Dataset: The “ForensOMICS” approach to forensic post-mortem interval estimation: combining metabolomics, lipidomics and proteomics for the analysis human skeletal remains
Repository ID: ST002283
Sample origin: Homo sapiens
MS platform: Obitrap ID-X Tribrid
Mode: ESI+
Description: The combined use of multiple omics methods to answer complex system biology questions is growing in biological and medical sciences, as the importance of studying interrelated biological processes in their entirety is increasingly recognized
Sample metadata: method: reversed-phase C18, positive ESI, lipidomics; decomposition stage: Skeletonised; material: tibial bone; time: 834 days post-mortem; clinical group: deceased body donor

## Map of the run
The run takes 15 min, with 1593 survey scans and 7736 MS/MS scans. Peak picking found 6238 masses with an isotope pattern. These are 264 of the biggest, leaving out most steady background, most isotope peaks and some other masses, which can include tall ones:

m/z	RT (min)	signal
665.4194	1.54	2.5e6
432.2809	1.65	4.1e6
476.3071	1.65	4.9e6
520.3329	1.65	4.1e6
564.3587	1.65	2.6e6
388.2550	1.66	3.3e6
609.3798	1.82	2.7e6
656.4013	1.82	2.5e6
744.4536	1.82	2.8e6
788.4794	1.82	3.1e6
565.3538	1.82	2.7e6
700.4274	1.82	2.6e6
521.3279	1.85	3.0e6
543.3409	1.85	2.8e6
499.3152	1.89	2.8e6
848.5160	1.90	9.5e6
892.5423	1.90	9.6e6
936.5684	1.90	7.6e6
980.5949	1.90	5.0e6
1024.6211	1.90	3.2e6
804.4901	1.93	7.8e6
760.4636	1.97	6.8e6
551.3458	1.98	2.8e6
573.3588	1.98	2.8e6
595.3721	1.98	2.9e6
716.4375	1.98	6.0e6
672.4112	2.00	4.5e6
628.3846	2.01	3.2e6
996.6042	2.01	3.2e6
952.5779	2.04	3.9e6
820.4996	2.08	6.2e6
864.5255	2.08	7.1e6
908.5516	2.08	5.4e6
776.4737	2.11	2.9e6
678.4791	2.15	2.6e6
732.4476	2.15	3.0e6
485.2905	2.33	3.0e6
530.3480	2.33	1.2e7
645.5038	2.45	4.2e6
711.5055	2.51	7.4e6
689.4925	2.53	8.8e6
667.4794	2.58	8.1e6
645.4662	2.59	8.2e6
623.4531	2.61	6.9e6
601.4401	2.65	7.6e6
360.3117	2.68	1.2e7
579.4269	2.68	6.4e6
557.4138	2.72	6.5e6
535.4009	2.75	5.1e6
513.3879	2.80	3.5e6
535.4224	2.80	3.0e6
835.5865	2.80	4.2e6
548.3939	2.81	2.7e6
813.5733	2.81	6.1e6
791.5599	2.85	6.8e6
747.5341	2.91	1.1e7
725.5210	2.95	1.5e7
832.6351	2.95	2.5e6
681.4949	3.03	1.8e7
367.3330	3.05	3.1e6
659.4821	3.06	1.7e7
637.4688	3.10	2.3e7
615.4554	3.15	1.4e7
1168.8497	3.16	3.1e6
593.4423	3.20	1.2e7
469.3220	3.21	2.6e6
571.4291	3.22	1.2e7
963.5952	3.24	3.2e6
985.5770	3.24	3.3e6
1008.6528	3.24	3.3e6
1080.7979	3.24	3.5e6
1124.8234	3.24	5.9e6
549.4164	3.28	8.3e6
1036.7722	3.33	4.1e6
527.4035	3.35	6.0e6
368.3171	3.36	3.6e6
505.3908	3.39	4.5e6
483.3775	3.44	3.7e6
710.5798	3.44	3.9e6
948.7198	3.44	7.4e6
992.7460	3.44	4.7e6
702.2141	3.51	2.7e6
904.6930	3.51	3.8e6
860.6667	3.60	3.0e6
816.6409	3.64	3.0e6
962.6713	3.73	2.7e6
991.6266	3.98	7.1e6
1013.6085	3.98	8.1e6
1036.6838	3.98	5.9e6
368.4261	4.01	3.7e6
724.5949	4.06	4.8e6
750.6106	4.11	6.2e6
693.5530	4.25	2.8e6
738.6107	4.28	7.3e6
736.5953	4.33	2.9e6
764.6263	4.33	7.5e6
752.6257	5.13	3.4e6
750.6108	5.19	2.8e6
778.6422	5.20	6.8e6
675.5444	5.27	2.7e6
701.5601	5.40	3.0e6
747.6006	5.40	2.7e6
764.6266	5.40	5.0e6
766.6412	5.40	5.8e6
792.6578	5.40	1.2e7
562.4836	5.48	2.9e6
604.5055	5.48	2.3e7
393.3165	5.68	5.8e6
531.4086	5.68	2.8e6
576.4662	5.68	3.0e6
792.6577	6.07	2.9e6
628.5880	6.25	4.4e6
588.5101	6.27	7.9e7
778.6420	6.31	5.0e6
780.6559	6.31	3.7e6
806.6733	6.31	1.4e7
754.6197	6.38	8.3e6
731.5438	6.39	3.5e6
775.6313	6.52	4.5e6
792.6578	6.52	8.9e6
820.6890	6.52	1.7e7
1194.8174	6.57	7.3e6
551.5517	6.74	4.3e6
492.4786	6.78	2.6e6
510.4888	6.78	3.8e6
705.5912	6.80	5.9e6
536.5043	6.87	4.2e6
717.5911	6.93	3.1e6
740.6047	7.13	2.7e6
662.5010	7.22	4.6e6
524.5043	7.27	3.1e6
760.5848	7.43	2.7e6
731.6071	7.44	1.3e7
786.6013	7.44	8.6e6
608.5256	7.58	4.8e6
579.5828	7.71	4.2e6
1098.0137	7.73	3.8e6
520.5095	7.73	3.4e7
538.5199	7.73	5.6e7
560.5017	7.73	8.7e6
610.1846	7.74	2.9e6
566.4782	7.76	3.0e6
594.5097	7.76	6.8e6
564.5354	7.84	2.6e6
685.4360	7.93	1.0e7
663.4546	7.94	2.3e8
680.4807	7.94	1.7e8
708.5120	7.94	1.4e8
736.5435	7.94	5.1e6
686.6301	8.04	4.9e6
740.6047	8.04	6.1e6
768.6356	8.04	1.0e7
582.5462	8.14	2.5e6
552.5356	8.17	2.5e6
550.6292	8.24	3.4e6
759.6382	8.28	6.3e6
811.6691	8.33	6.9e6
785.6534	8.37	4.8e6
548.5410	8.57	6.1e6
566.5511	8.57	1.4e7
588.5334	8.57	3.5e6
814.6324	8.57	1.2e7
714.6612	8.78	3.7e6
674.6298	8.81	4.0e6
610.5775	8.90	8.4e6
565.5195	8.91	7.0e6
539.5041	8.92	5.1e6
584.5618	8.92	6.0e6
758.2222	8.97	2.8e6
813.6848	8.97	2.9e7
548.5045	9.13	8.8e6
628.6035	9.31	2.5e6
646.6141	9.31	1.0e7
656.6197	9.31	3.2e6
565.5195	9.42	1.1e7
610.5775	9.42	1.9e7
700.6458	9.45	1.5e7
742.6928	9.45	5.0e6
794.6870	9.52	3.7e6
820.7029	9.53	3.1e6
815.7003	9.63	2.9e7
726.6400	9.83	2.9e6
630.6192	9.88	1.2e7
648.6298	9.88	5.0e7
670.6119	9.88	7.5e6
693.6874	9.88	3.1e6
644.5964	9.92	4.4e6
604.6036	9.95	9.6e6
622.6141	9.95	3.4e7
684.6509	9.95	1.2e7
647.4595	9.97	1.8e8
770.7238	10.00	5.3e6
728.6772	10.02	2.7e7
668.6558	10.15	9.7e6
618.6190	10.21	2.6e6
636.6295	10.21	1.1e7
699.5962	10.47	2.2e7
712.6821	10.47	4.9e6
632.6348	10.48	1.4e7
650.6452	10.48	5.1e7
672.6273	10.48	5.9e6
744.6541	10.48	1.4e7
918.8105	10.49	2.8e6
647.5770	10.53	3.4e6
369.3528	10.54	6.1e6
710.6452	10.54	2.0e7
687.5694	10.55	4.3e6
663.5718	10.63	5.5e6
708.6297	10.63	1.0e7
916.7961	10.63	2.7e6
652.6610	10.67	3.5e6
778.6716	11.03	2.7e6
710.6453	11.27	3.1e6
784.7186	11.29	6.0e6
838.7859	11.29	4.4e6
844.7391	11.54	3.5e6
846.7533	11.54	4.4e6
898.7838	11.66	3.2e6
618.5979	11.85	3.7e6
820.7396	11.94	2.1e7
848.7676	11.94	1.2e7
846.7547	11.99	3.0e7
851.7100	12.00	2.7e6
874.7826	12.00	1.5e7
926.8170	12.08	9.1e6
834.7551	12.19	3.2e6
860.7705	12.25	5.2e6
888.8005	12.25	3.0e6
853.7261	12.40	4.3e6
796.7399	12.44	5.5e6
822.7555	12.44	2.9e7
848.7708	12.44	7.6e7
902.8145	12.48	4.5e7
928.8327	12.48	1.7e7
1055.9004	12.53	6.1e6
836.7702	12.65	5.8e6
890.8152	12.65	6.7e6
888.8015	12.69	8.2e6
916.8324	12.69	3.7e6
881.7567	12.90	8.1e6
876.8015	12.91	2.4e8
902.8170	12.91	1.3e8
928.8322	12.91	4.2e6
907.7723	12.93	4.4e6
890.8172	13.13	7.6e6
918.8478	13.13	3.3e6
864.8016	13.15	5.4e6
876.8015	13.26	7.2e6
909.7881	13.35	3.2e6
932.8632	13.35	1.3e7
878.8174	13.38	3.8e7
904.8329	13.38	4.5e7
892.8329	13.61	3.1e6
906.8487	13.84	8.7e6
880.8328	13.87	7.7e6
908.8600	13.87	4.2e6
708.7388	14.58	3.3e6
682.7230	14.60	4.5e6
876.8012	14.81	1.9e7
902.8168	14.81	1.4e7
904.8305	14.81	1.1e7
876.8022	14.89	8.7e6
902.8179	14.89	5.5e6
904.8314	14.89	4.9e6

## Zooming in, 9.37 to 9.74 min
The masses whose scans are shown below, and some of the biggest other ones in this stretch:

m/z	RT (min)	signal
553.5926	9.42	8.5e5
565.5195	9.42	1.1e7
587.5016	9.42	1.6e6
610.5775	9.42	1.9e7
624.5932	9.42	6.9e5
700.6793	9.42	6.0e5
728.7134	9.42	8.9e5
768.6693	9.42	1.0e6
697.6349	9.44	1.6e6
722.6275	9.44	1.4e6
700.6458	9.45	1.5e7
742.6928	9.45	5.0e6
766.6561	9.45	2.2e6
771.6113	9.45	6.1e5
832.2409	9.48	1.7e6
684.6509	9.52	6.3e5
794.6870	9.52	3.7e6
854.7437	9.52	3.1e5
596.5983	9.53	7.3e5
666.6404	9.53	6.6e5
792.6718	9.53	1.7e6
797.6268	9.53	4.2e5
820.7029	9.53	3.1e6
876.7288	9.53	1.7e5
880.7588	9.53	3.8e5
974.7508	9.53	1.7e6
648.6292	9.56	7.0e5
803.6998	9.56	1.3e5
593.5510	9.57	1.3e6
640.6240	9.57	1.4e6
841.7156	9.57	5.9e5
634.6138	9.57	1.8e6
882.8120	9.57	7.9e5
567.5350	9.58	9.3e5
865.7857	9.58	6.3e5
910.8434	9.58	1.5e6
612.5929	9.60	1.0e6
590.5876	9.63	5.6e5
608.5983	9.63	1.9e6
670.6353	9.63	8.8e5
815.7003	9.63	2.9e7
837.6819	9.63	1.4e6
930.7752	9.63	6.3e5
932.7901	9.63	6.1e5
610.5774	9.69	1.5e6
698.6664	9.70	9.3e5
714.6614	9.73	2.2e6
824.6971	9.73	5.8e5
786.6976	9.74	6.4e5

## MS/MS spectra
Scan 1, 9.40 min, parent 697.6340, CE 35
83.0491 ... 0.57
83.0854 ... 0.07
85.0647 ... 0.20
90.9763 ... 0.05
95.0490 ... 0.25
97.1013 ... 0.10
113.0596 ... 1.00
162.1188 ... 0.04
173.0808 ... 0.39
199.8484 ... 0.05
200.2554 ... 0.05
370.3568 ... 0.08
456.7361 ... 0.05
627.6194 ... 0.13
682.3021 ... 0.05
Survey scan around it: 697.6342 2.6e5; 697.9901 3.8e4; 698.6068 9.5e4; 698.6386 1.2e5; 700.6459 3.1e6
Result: Level 4: C43H84O6 | [M+H]+.
Peak formulas, by exact mass: 173.0808 C8H13O4+; 113.0596 C6H9O2+; 97.1013 C7H13+; 95.0490 C6H7O+; 85.0647 C5H9O+; 83.0854 C6H11+; 83.0491 C5H7O+

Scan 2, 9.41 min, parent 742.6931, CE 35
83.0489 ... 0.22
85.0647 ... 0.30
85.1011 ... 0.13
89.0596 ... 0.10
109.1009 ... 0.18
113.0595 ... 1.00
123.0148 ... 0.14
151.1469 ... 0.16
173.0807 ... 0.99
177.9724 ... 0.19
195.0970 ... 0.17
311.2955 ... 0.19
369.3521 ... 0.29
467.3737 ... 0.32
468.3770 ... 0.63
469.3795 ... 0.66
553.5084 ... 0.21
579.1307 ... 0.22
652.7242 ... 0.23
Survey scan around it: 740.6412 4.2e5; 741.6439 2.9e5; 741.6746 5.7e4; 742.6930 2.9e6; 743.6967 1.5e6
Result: Small ions: 173.0807 C8H13O4+, 113.0595 C6H9O2+, 109.1009 C8H13+, 89.0596 C4H9O2+, 85.1011 C6H13+, 85.0647 C5H9O+, 83.0489 C5H7O+. Formula: undetermined. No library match.

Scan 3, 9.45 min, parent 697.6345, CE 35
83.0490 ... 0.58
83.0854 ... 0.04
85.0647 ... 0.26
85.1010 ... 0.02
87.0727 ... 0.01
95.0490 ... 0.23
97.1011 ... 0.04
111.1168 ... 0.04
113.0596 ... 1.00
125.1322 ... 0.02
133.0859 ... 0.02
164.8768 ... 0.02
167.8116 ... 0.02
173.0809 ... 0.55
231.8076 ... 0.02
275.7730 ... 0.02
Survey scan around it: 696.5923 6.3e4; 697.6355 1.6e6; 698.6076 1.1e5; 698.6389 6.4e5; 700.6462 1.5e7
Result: Formula only (level 4): C43H84O6, [M+H]+.
Peak formulas, by exact mass: 173.0809 C8H13O4+; 113.0596 C6H9O2+; 111.1168 C8H15+; 97.1011 C7H13+; 95.0490 C6H7O+; 85.0647 C5H9O+; 83.0854 C6H11+; 83.0490 C5H7O+

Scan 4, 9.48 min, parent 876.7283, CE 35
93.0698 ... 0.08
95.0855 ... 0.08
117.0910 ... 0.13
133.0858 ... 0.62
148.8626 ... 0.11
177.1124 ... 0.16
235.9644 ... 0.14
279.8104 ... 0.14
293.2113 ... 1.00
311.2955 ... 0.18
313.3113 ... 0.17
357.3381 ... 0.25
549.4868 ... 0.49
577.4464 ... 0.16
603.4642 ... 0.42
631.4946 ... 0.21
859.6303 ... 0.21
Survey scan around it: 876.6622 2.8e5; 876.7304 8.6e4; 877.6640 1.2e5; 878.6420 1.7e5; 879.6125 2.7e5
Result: Ion formula C53H98NO8+; adduct and structure open. Likely class: Glycerolipids.
Peak formulas, by exact mass: 631.4946 C39H67O6+; 577.4464 C35H61O6+; 549.4868 C35H65O4+; 357.3381 C25H43N+•; 293.2113 C18H29O3+; 117.0910 C6H13O2+; 95.0855 C7H11+; 93.0698 C7H9+

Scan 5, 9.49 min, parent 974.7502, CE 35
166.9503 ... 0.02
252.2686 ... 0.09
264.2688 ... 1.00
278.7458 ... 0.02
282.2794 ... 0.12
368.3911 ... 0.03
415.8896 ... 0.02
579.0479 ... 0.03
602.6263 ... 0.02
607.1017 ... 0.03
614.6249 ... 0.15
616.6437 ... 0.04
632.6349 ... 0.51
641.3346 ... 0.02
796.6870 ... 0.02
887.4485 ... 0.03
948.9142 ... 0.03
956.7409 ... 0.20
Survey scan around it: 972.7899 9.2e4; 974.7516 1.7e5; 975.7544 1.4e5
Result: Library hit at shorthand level: Hex2Cer 18:1;O2/24:0 | C54H103NO13 | [M+H]+.
Peak formulas, by exact mass: 956.7409 C54H102NO12+ (H2O lost); 632.6349 C42H82NO2+; 614.6249 C42H80NO+; 282.2794 C18H36NO+; 264.2688 C18H34N+; 252.2686 C17H34N+

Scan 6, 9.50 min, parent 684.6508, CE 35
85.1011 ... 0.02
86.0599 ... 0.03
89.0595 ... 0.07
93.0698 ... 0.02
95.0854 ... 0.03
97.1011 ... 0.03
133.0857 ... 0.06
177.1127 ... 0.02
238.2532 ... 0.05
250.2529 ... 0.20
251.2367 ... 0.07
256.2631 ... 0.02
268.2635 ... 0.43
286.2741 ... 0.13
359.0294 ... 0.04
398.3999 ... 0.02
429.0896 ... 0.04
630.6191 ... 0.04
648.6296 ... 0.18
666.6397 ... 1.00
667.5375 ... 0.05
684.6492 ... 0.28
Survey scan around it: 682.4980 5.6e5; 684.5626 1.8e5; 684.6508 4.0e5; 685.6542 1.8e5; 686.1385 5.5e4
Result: Ion C42H86NO5+, likely [M+H]+ of C42H85NO5; structure open. Likely class: Sphingolipids.
Peak formulas, by exact mass: 684.6492 precursor; 666.6397 C42H84NO4+ (H2O lost); 648.6296 C42H82NO3+ (2 H2O lost); 630.6191 C42H80NO2+ (3 H2O lost); 286.2741 C17H36NO2+; 268.2635 C17H34NO+; 251.2367 C17H31O+; 250.2529 C17H32N+; 238.2532 C16H32N+

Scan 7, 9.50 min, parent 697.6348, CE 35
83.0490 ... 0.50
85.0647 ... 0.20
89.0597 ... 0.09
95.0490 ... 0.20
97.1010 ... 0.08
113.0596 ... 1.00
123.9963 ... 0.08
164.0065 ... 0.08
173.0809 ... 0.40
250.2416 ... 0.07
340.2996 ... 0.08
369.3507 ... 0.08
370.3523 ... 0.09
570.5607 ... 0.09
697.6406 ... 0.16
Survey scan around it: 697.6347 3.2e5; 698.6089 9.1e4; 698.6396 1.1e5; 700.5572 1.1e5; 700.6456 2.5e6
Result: Best formula C43H84O6 as [M+H]+; not identified further.
Peak formulas, by exact mass: 697.6406 precursor; 369.3507 C27H45+; 173.0809 C8H13O4+; 113.0596 C6H9O2+; 97.1010 C7H13+; 95.0490 C6H7O+; 85.0647 C5H9O+; 83.0490 C5H7O+

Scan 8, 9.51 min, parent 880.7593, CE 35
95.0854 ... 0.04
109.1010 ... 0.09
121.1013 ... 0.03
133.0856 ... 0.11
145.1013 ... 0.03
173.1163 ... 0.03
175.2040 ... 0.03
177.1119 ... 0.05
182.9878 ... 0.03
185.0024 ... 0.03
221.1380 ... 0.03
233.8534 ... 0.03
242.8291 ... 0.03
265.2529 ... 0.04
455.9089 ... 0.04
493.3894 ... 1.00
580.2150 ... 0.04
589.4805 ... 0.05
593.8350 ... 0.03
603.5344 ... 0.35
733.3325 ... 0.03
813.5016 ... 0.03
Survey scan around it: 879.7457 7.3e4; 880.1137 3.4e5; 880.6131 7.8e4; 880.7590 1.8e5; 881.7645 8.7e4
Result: Small ions: 109.1010 C8H13+. Formula: undetermined. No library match. The spectrum may be mixed.

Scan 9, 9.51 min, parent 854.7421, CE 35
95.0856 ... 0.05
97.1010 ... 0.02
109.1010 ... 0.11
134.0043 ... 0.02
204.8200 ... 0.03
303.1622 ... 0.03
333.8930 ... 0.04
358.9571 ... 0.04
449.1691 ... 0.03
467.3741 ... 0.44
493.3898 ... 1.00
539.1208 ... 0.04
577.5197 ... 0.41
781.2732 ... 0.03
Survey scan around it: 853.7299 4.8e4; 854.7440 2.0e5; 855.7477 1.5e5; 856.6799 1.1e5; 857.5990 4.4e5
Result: Small ions: 109.1010 C8H13+, 95.0856 C7H11+. Formula: undetermined. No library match.

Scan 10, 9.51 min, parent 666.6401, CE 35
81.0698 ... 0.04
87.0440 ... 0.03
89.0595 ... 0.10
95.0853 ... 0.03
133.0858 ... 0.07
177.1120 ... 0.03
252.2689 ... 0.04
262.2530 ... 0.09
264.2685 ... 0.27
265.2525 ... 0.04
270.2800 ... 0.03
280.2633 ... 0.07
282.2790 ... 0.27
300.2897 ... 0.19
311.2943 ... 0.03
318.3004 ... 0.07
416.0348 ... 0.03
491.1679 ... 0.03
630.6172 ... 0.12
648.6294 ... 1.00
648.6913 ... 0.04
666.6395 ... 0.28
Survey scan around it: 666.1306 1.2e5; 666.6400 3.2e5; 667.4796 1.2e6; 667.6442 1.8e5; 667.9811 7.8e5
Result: Ion formula C42H84NO4+; adduct and structure open.
Peak formulas, by exact mass: 666.6395 precursor; 648.6294 C42H82NO3+ (H2O lost); 630.6172 C42H80NO2+ (2 H2O lost); 318.3004 C18H40NO3+; 300.2897 C18H38NO2+; 282.2790 C18H36NO+; 280.2633 C18H34NO+; 264.2685 C18H34N+; 262.2530 C18H32N+; 252.2689 C17H34N+; 81.0698 C6H9+

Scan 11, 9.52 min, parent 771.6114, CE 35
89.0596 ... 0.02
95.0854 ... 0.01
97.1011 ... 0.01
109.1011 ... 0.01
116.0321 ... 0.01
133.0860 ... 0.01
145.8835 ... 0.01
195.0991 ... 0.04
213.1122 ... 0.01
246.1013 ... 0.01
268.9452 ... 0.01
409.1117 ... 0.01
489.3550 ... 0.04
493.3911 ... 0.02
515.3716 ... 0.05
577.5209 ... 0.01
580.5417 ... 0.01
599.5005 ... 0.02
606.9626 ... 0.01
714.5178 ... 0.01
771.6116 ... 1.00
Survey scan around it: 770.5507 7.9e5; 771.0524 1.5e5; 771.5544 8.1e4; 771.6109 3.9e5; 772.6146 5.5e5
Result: Small ions: 109.1011 C8H13+, 97.1011 C7H13+, 95.0854 C7H11+, 89.0596 C4H9O2+. Often a marker: 89.0596 (polyethylene glycol unit); isomers are possible. Formula: undetermined. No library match.

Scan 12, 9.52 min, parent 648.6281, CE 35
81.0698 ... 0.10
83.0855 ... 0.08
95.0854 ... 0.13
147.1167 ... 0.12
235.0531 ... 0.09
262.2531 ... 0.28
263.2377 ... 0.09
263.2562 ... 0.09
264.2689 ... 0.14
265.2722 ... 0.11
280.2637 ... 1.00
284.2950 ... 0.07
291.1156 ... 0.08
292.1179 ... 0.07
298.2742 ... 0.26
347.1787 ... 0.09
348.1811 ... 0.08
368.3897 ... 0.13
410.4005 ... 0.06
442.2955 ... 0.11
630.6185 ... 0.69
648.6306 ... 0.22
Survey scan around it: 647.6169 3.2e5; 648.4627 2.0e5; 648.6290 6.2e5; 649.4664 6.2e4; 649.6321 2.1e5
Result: Ion formula C42H82NO3+; adduct and structure open.
Peak formulas, by exact mass: 648.6306 precursor; 630.6185 C42H80NO2+ (H2O lost); 410.4005 C26H52NO2+; 368.3897 C24H50NO+; 298.2742 C18H36NO2+; 284.2950 C18H38NO+; 280.2637 C18H34NO+; 264.2689 C18H34N+; 263.2377 C18H31O+; 262.2531 C18H32N+; 147.1167 C11H15+; 95.0854 C7H11+; 83.0855 C6H11+; 81.0698 C6H9+

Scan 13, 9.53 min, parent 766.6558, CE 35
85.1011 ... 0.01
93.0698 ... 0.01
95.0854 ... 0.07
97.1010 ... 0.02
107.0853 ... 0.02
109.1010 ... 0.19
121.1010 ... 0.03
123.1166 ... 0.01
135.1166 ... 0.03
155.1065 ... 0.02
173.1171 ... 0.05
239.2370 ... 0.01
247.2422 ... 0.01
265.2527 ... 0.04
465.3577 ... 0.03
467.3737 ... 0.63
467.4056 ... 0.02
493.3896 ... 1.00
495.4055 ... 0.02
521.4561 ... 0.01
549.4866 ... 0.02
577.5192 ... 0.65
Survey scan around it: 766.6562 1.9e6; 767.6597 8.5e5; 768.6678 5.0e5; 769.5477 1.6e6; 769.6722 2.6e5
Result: Tentative composition C46H88NO7+.
Peak formulas, by exact mass: 577.5192 C37H69O4+; 493.3896 C30H53O5+; 467.3737 C28H51O5+; 173.1171 C9H17O3+; 109.1010 C8H13+; 95.0854 C7H11+

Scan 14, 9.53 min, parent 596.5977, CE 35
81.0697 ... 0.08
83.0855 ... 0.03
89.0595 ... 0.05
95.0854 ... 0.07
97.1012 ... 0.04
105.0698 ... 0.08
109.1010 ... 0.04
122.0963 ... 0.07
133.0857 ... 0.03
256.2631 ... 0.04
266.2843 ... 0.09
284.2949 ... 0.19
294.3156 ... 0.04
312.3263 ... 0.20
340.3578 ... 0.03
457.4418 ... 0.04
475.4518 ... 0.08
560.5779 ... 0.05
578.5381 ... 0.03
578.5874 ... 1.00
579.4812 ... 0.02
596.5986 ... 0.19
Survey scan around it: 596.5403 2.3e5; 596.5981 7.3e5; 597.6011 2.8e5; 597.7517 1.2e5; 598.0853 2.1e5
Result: C38H77NO3, [M+H]+: Cer 38:0;O2 or an isomer (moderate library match). Class: ceramide.
Peak formulas, by exact mass: 596.5986 precursor; 578.5874 C38H76NO2+ (H2O lost); 560.5779 C38H74NO+ (2 H2O lost); 340.3578 C22H46NO+; 312.3263 C20H42NO+; 284.2949 C18H38NO+; 266.2843 C18H36N+; 256.2631 C16H34NO+; 109.1010 C8H13+; 97.1012 C7H13+; 95.0854 C7H11+

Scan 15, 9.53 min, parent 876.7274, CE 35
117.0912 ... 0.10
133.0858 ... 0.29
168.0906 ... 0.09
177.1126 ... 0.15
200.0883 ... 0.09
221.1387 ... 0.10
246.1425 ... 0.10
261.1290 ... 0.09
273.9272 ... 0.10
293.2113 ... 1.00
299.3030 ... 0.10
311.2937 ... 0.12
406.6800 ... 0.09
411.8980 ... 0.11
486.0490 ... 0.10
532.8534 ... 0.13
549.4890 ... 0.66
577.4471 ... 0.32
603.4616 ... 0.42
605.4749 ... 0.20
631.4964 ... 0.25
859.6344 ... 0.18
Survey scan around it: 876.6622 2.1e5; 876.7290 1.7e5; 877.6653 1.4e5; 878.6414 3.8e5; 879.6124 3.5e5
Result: Tentative composition C53H98NO8+. The spectrum may be mixed.
Peak formulas, by exact mass: 603.4616 C37H63O6+; 577.4471 C35H61O6+; 549.4890 C35H65O4+; 311.2937 C20H39O2+; 293.2113 C18H29O3+; 117.0912 C6H13O2+

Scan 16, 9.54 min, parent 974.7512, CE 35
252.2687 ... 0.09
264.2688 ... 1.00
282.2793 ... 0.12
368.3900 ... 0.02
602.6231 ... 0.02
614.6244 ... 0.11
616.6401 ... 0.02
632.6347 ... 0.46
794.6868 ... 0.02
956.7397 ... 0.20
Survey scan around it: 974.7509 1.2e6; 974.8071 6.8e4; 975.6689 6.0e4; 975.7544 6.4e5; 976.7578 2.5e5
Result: [M+H]+ of Hex2Cer 18:1;O2/24:0, C54H103NO13; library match, given at the level the spectrum supports. Belongs to dihexosylceramide.
Peak formulas, by exact mass: 956.7397 C54H102NO12+ (H2O lost); 632.6347 C42H82NO2+; 614.6244 C42H80NO+; 602.6231 C41H80NO+; 282.2793 C18H36NO+; 264.2688 C18H34N+; 252.2687 C17H34N+

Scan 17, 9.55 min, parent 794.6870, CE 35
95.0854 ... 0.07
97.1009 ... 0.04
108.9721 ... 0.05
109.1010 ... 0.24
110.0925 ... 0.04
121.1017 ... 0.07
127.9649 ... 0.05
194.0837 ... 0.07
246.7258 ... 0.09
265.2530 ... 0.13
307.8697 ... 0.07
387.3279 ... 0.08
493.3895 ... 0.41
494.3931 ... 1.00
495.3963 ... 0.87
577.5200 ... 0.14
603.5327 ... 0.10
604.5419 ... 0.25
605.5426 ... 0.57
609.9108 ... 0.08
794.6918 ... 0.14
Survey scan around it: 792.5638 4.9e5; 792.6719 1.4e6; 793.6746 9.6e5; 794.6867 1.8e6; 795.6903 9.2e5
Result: Tentative composition C48H92NO7+.

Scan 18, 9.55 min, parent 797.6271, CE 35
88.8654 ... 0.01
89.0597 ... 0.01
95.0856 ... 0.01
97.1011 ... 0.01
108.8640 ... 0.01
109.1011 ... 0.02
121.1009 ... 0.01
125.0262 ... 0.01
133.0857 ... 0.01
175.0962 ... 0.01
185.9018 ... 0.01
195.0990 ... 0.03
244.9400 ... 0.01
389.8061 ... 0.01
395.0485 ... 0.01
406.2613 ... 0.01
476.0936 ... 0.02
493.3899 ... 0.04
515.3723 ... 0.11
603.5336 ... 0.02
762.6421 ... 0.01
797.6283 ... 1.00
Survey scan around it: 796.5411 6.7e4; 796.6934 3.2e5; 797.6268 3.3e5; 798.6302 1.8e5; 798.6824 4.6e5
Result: Ion C48H86NaO7+, likely [M+Na]+ of C48H86O7; structure open. A better scan would help confirm this.
Peak formulas, by exact mass: 797.6283 precursor; 493.3899 C30H53O5+; 195.0990 C9H16NaO3+; 175.0962 C8H15O4+; 121.1009 C9H13+; 109.1011 C8H13+; 97.1011 C7H13+; 95.0856 C7H11+

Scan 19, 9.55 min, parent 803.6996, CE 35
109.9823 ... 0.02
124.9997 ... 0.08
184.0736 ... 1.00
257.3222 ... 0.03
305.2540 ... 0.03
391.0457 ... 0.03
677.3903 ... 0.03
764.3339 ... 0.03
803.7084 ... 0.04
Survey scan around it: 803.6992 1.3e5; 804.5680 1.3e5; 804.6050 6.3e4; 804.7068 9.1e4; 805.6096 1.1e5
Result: Level 3: SM 41:0;O2 | C46H95N2O6P | [M+H]+.
Peak formulas, by exact mass: 803.7084 precursor; 184.0736 C5H15NO4P+; 124.9997 C2H6O4P+

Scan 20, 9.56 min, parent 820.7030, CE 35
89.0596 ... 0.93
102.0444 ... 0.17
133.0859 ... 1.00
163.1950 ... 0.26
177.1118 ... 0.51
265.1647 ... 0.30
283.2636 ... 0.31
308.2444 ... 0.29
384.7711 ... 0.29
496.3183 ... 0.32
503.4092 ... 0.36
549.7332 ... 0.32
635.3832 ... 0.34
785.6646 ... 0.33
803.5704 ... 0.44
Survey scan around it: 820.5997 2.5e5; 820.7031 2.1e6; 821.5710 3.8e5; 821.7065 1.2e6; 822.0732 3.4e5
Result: Tentative composition C50H94NO7+.
Peak formulas, by exact mass: 785.6646 C50H89O6+ (H2O + NH3 lost); 503.4092 C32H55O4+; 283.2636 C18H35O2+; 265.1647 C12H25O6+

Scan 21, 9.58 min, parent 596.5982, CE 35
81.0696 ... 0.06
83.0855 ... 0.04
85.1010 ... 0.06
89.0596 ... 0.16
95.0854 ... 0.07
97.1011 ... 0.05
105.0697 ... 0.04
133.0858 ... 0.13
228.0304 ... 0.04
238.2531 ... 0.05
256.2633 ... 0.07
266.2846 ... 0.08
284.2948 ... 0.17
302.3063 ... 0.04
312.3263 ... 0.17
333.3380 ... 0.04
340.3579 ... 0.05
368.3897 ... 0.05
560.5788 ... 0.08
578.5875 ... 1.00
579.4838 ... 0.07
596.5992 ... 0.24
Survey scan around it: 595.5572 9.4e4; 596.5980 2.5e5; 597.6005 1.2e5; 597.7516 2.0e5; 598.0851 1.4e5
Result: Tentative: Cer 38:0;O2 (C38H77NO3, [M+H]+). Sum composition; the individual chains are not resolved. (ceramide).
Peak formulas, by exact mass: 596.5992 precursor; 578.5875 C38H76NO2+ (H2O lost); 340.3579 C22H46NO+; 312.3263 C20H42NO+; 302.3063 C18H40NO2+; 284.2948 C18H38NO+; 266.2846 C18H36N+; 256.2633 C16H34NO+; 238.2531 C16H32N+; 97.1011 C7H13+; 95.0854 C7H11+

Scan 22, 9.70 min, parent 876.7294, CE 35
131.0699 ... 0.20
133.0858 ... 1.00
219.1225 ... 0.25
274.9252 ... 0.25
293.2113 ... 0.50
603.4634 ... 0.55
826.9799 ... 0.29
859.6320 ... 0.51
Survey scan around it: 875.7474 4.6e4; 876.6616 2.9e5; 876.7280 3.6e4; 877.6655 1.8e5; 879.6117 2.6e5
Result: Tentative composition C53H98NO8+. The spectrum may be mixed.
Peak formulas, by exact mass: 603.4634 C37H63O6+; 293.2113 C18H29O3+; 219.1225 C10H19O5+; 131.0699 C6H11O3+

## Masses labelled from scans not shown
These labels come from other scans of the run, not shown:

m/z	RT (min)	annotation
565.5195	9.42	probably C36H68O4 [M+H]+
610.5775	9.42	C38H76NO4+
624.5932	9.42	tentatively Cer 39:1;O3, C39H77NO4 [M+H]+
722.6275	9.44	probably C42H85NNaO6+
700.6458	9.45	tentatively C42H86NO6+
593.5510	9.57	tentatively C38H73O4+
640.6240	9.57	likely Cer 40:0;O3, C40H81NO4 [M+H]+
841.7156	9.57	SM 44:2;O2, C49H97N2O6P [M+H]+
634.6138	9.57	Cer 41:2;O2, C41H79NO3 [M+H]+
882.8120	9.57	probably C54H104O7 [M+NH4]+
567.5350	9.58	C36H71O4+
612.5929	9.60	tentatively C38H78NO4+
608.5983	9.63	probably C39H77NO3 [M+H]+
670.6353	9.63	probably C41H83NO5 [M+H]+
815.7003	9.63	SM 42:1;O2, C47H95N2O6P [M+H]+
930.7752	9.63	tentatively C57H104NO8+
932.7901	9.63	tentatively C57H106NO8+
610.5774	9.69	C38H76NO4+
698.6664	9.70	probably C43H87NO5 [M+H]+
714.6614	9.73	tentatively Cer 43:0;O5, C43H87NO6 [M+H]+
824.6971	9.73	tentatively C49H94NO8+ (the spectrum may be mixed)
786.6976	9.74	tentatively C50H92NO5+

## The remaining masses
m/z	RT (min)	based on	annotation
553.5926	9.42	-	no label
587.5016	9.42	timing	probably [M+Na]+ of the molecule that gives 565.5195 (C36H68O4)
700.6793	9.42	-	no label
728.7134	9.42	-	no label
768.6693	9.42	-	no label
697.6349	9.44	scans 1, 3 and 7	probably C43H84O6 [M+H]+
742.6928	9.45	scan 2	no label
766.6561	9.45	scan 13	tentatively C46H88NO7+
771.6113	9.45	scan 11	no label
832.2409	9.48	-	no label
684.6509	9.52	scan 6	probably C42H85NO5 [M+H]+
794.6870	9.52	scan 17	tentatively C48H92NO7+
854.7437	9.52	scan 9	no label
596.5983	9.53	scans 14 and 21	tentatively Cer 38:0;O2 or an isomer, C38H77NO3 [M+H]+
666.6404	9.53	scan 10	C42H84NO4+
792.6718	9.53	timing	probably [M+NH4]+ of the molecule that gives 797.6268 (C48H86O7)
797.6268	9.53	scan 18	probably C48H86O7 [M+Na]+
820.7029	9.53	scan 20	tentatively C50H94NO7+
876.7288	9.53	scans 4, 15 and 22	C53H98NO8+
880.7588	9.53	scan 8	no label
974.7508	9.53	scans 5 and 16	putatively Hex2Cer 18:1;O2/24:0, C54H103NO13 [M+H]+
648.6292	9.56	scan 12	C42H82NO3+
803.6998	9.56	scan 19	SM 41:0;O2, C46H95N2O6P [M+H]+
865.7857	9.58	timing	probably [M+H]+ of the molecule that gives 882.8120 (C54H104O7)
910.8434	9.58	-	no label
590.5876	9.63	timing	probably [M+H-H2O]+ of the molecule that gives 608.5983 (C39H77NO3)
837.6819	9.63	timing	probably [M+Na]+ of the molecule that gives 815.7003 (SM 42:1;O2)

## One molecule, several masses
- At 9.42 min, 2 masses probably come from one molecule, C36H68O4: 565.5195 [M+H]+ and 587.5016 [M+Na]+.
- At 9.53 min, 2 masses probably come from one molecule, C48H86O7: 797.6268 [M+Na]+ and 792.6718 [M+NH4]+.
- At 9.57 min, 2 masses probably come from one molecule, C54H104O7: 882.8120 [M+NH4]+ and 865.7857 [M+H]+.
- At 9.63 min, 2 masses probably come from one molecule, SM 42:1;O2 (C47H95N2O6P): 815.7003 [M+H]+ and 837.6819 [M+Na]+.
- At 9.63 min, 2 masses probably come from one molecule, C39H77NO3: 608.5983 [M+H]+ and 590.5876 [M+H-H2O]+.